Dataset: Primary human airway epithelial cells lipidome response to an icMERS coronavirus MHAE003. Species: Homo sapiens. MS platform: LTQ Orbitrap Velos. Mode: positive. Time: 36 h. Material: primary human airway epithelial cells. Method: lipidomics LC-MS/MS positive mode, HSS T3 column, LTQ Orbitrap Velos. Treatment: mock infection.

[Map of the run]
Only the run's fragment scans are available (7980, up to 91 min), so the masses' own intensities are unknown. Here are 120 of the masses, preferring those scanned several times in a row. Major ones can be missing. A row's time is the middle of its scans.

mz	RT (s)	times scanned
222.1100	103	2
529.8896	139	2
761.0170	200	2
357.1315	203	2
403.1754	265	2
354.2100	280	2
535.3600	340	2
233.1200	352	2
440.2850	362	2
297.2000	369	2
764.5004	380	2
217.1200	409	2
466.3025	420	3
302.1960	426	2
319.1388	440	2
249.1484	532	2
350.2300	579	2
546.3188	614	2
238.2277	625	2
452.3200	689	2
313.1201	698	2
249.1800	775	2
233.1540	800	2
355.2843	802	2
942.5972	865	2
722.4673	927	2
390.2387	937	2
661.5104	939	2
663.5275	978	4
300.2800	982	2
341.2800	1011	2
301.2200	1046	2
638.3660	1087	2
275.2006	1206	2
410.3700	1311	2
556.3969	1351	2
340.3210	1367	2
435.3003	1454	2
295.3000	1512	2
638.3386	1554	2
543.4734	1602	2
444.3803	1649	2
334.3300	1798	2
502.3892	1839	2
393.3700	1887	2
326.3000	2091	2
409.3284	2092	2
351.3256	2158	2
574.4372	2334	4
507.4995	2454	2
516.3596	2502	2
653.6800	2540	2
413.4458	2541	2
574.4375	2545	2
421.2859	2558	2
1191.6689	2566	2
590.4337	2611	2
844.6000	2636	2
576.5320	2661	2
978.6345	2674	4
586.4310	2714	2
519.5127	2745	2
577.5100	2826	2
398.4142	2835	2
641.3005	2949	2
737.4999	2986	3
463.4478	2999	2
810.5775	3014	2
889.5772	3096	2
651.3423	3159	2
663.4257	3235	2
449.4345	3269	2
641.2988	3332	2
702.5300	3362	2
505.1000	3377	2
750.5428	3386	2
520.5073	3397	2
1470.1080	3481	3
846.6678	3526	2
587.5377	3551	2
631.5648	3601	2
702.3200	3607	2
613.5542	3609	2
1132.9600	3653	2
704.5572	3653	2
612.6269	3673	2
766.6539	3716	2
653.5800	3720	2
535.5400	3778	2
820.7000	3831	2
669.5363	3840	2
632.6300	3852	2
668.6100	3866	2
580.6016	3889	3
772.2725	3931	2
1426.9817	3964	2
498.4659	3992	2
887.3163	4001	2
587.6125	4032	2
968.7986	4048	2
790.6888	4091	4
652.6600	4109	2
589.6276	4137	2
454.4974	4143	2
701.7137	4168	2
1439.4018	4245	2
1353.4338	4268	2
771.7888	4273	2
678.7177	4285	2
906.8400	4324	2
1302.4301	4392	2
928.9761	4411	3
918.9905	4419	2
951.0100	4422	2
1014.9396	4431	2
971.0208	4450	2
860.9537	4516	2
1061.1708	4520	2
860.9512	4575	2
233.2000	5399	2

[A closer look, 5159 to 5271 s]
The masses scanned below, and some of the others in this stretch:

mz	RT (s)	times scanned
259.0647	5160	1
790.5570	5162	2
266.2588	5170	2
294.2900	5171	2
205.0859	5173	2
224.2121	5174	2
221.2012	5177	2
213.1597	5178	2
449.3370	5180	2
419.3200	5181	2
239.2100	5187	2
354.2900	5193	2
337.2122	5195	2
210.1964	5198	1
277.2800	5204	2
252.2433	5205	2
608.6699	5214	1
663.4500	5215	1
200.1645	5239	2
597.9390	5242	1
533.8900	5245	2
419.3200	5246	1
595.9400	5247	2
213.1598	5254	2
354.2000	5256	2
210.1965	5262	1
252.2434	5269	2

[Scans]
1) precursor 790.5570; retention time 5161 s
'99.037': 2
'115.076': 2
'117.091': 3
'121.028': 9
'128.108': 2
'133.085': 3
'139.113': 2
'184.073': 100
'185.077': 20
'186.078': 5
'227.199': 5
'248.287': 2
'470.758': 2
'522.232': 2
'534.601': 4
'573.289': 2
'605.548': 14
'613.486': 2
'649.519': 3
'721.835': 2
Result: C42H81NO10P+; most likely C42H80NO10P as [M+H]+. No structure assigned. (p = 0.89).
Assigned peaks: 605.548 = C39H73O4+; 184.073 = C5H15NO4P+; 121.028 = C7H5O2+

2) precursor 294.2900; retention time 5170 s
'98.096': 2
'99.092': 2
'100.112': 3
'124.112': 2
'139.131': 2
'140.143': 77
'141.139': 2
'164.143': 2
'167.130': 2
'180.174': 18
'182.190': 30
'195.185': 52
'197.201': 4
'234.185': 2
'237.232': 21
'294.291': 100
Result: C18H36N3+; most likely C18H35N3 as [M+H]+. No structure assigned. (p = 0.87).
Assigned peaks: 294.291 = precursor; 237.232 = C15H29N2+; 197.201 = C12H25N2+; 195.185 = C12H23N2+; 182.190 = C12H24N+; 180.174 = C12H22N+; 140.143 = C9H18N+

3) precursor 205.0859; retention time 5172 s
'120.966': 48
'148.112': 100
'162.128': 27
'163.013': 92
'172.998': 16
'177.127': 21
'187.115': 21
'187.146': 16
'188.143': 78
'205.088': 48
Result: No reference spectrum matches. Formula: undetermined.

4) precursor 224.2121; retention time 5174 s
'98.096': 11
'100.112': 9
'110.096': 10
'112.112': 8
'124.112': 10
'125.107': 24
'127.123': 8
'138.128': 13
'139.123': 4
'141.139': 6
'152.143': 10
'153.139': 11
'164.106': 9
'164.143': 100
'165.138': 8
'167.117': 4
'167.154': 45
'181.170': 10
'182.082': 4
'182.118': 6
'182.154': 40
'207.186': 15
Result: C13H26N3+; most likely C13H25N3 as [M+H]+. No structure assigned. (p = 0.87).
Assigned peaks: 207.186 = C13H23N2+; 181.170 = C11H21N2+; 167.154 = C10H19N2+; 165.138 = C10H17N2+; 164.143 = C11H18N+; 153.139 = C9H17N2+; 152.143 = C10H18N+; 141.139 = C8H17N2+; 139.123 = C8H15N2+; 138.128 = C9H16N+; 127.123 = C7H15N2+; 125.107 = C7H13N2+; 124.112 = C8H14N+; 112.112 = C7H14N+; 110.096 = C7H12N+; 100.112 = C6H14N+; 98.096 = C6H12N+
Ranked candidates for C13H25N3 [M+H]+: CC(C)C1N2CC3(C)CN1CC(C)(C2)C3N, p=0.11; something else, p=0.89

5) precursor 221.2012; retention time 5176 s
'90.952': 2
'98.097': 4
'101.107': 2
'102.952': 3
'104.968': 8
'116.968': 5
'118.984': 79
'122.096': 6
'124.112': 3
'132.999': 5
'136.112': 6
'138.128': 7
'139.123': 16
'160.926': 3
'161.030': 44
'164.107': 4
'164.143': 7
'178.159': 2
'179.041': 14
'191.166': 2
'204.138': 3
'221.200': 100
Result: Ion formula probably C14H25N2+. This ion alone may not settle the call.

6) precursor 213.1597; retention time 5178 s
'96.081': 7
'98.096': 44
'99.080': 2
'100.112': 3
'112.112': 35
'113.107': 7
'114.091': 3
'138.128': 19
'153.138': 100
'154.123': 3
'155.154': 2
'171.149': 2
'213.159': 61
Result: C11H21N2O2+; most likely C11H20N2O2 as [M+H]+. No structure assigned. (p = 0.90).
Assigned peaks: 213.159 = precursor; 153.138 = C9H17N2+; 138.128 = C9H16N+; 113.107 = C6H13N2+; 112.112 = C7H14N+; 98.096 = C6H12N+; 96.081 = C6H10N+

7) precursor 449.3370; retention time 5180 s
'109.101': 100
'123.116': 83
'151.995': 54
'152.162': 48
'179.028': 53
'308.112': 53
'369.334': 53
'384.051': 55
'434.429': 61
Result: Ion formula probably C26H45N2O4+. This scan alone may not settle the call.

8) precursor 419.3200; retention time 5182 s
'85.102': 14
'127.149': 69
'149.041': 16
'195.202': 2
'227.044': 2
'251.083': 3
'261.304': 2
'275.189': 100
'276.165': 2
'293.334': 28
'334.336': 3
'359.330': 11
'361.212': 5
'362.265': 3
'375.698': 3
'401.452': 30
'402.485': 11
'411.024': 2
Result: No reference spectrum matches. Formula: undetermined. Low-mass fragments fit 127.149 C9H19+, 85.102 C6H13+.

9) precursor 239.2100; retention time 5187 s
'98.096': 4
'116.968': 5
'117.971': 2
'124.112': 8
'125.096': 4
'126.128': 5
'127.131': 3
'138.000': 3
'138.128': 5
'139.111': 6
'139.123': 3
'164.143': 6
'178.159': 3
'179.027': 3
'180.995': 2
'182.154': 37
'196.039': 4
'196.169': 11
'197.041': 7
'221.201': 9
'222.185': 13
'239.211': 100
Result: C14H27N2O+; most likely C14H26N2O as [M+H]+. No structure assigned. (p = 0.70).
Assigned peaks: 239.211 = precursor; 222.185 = C14H24NO+; 221.201 = C14H25N2+; 196.169 = C12H22NO+; 182.154 = C11H20NO+; 178.159 = C12H20N+; 164.143 = C11H18N+; 139.123 = C8H15N2+; 139.111 = C9H15O+; 138.128 = C9H16N+; 126.128 = C8H16N+; 125.096 = C8H13O+; 124.112 = C8H14N+; 98.096 = C6H12N+

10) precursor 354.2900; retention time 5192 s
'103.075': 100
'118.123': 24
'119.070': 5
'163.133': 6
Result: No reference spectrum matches. Formula: undetermined. Low-mass fragments fit 118.123 C6H16NO+.

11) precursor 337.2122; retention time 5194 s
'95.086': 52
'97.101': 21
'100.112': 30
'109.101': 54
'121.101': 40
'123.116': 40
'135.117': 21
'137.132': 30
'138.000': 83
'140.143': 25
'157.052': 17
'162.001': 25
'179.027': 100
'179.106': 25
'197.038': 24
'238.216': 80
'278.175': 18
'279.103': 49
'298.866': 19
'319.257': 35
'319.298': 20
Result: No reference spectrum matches. Formula: undetermined. Low-mass fragments fit 140.143 C9H18N+, 137.132 C10H17+, 135.117 C10H15+, 123.116 C9H15+, 121.101 C9H13+, 109.101 C8H13+, 100.112 C6H14N+, 97.101 C7H13+, 95.086 C7H11+.

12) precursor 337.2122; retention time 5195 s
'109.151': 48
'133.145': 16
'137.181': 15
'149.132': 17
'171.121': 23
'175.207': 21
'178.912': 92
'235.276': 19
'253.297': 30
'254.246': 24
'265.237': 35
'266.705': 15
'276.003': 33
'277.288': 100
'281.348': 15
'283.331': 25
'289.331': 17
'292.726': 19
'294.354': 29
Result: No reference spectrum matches. Formula: undetermined. Low-mass fragments fit 149.132 C11H17+, 133.145 C5H17N4+.

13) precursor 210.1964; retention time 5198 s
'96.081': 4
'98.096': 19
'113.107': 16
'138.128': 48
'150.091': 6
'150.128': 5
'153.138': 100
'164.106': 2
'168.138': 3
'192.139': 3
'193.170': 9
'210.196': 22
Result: C12H24N3+; most likely C12H23N3 as [M+H]+. No structure assigned. (p = 0.85).
Assigned peaks: 210.196 = precursor; 193.170 = C12H21N2+; 153.138 = C9H17N2+; 150.128 = C10H16N+; 138.128 = C9H16N+; 113.107 = C6H13N2+; 98.096 = C6H12N+

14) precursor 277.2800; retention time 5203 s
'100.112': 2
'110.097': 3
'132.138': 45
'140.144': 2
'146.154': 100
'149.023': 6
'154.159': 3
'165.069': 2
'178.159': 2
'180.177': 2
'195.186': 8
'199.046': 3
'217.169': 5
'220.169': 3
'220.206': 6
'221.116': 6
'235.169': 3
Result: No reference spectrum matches. Formula: undetermined.

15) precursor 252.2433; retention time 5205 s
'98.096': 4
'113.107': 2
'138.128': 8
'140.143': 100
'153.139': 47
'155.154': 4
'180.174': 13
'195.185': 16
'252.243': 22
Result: C15H30N3+; most likely C15H29N3 as [M+H]+. No structure assigned. (p = 0.98).
Assigned peaks: 252.243 = precursor; 195.185 = C12H23N2+; 180.174 = C12H22N+; 155.154 = C9H19N2+; 153.139 = C9H17N2+; 140.143 = C9H18N+; 138.128 = C9H16N+

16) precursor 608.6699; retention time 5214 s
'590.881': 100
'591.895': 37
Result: Reads as inorganic or metal-containing ion. This scan alone may not settle the call. (p = 0.78)

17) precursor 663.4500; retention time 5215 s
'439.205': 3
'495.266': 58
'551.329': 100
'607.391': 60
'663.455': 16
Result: [M+H]+ of C42H63O4P: Tris(2,4-di-tert-butylphenyl)phosphate, CC(C)(C)c1ccc(OP(=O)(Oc2ccc(C(C)(C)C)cc2C(C)(C)C)Oc2ccc(C(C)(C)C)cc2C(C)(C)C)c(C(C)(C)C)c1, or an isomer much like it. (p = 0.94).
Assigned peaks: 663.455 = precursor; 607.391 = C38H56O4P+; 551.329 = C34H48O4P+; 495.266 = C30H40O4P+
Ranked candidates for C42H63O4P [M+H]+: Tris(2,4-di-tert-butylphenyl)phosphate, CC(C)(C)c1ccc(OP(=O)(Oc2ccc(C(C)(C)C)cc2C(C)(C)C)Oc2ccc(C(C)(C)C)cc2C(C)(C)C)c(C(C)(C)C)c1, p=0.47; something else, p=0.53

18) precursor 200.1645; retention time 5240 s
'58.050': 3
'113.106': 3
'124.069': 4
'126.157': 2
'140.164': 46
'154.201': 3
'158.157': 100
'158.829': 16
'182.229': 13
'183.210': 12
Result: Ion formula probably C11H22NO2+. Some main peaks are unassigned, so the spectrum may be mixed.

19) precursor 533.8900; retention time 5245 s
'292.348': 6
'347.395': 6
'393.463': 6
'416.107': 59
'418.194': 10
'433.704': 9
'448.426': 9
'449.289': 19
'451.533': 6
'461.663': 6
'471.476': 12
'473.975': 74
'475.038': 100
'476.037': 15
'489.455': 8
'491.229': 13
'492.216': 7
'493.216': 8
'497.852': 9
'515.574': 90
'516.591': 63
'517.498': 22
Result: Reads as inorganic or metal-containing ion. This scan alone may not settle the call. (p = 0.78)

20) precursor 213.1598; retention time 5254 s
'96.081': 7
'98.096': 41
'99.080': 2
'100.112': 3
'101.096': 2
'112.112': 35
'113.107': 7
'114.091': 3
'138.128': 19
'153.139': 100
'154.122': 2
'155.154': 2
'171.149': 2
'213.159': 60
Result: C11H21N2O2+; most likely C11H20N2O2 as [M+H]+. No structure assigned. (p = 0.90).
Assigned peaks: 213.159 = precursor; 153.139 = C9H17N2+; 138.128 = C9H16N+; 113.107 = C6H13N2+; 112.112 = C7H14N+; 98.096 = C6H12N+; 96.081 = C6H10N+

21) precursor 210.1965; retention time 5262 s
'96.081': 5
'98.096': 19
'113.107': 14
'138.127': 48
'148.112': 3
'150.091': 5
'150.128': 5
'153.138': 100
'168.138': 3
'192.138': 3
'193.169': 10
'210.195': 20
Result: C12H24N3+; most likely C12H23N3 as [M+H]+. No structure assigned. (p = 0.85).
Assigned peaks: 210.195 = precursor; 193.169 = C12H21N2+; 153.138 = C9H17N2+; 150.128 = C10H16N+; 138.127 = C9H16N+; 113.107 = C6H13N2+; 98.096 = C6H12N+; 96.081 = C6H10N+

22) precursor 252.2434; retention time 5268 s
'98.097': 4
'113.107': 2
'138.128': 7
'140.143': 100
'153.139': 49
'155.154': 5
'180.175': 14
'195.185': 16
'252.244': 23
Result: C15H30N3+; most likely C15H29N3 as [M+H]+. No structure assigned. (p = 0.98).
Assigned peaks: 252.244 = precursor; 195.185 = C12H23N2+; 180.175 = C12H22N+; 155.154 = C9H19N2+; 153.139 = C9H17N2+; 140.143 = C9H18N+; 138.128 = C9H16N+; 98.097 = C6H12N+

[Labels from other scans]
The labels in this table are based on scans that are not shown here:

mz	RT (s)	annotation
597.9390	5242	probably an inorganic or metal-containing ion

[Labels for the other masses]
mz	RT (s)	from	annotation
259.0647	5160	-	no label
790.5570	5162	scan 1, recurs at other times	probably C42H80NO10P [M+H]+ (perhaps background, or a peak's tail)
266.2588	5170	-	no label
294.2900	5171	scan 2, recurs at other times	probably C18H35N3 [M+H]+ (perhaps background, or a peak's tail)
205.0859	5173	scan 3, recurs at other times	no label (perhaps background, or a peak's tail)
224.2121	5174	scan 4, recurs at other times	probably C13H25N3 [M+H]+ (perhaps background, or a peak's tail)
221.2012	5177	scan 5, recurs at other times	tentatively C14H25N2+ (perhaps background, or a peak's tail)
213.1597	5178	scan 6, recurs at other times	probably C11H20N2O2 [M+H]+ (perhaps background, or a peak's tail)
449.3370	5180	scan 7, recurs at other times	tentatively C26H45N2O4+ (perhaps background, or a peak's tail)
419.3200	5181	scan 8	no label
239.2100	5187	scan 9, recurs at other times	probably C14H26N2O [M+H]+ (perhaps background, or a peak's tail)
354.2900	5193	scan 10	no label
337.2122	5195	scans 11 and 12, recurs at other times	no label (perhaps background, or a peak's tail)
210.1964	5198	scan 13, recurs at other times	probably C12H23N3 [M+H]+ (perhaps background, or a peak's tail)
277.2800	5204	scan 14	no label
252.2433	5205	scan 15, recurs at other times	probably C15H29N3 [M+H]+ (perhaps background, or a peak's tail)
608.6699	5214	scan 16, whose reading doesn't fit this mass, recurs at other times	no label (perhaps background, or a peak's tail)
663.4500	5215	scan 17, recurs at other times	Tris(2,4-di-tert-butylphenyl)phosphate or an isomer, C42H63O4P [M+H]+, usually a lab contaminant (perhaps background, or a peak's tail)
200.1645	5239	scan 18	tentatively C11H22NO2+ (the spectrum may be mixed)
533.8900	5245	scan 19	probably an inorganic or metal-containing ion
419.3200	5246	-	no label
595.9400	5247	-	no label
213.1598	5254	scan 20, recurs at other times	probably C11H20N2O2 [M+H]+ (perhaps background, or a peak's tail)
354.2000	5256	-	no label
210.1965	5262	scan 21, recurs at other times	probably C12H23N3 [M+H]+ (perhaps background, or a peak's tail)
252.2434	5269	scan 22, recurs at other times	probably C15H29N3 [M+H]+ (perhaps background, or a peak's tail)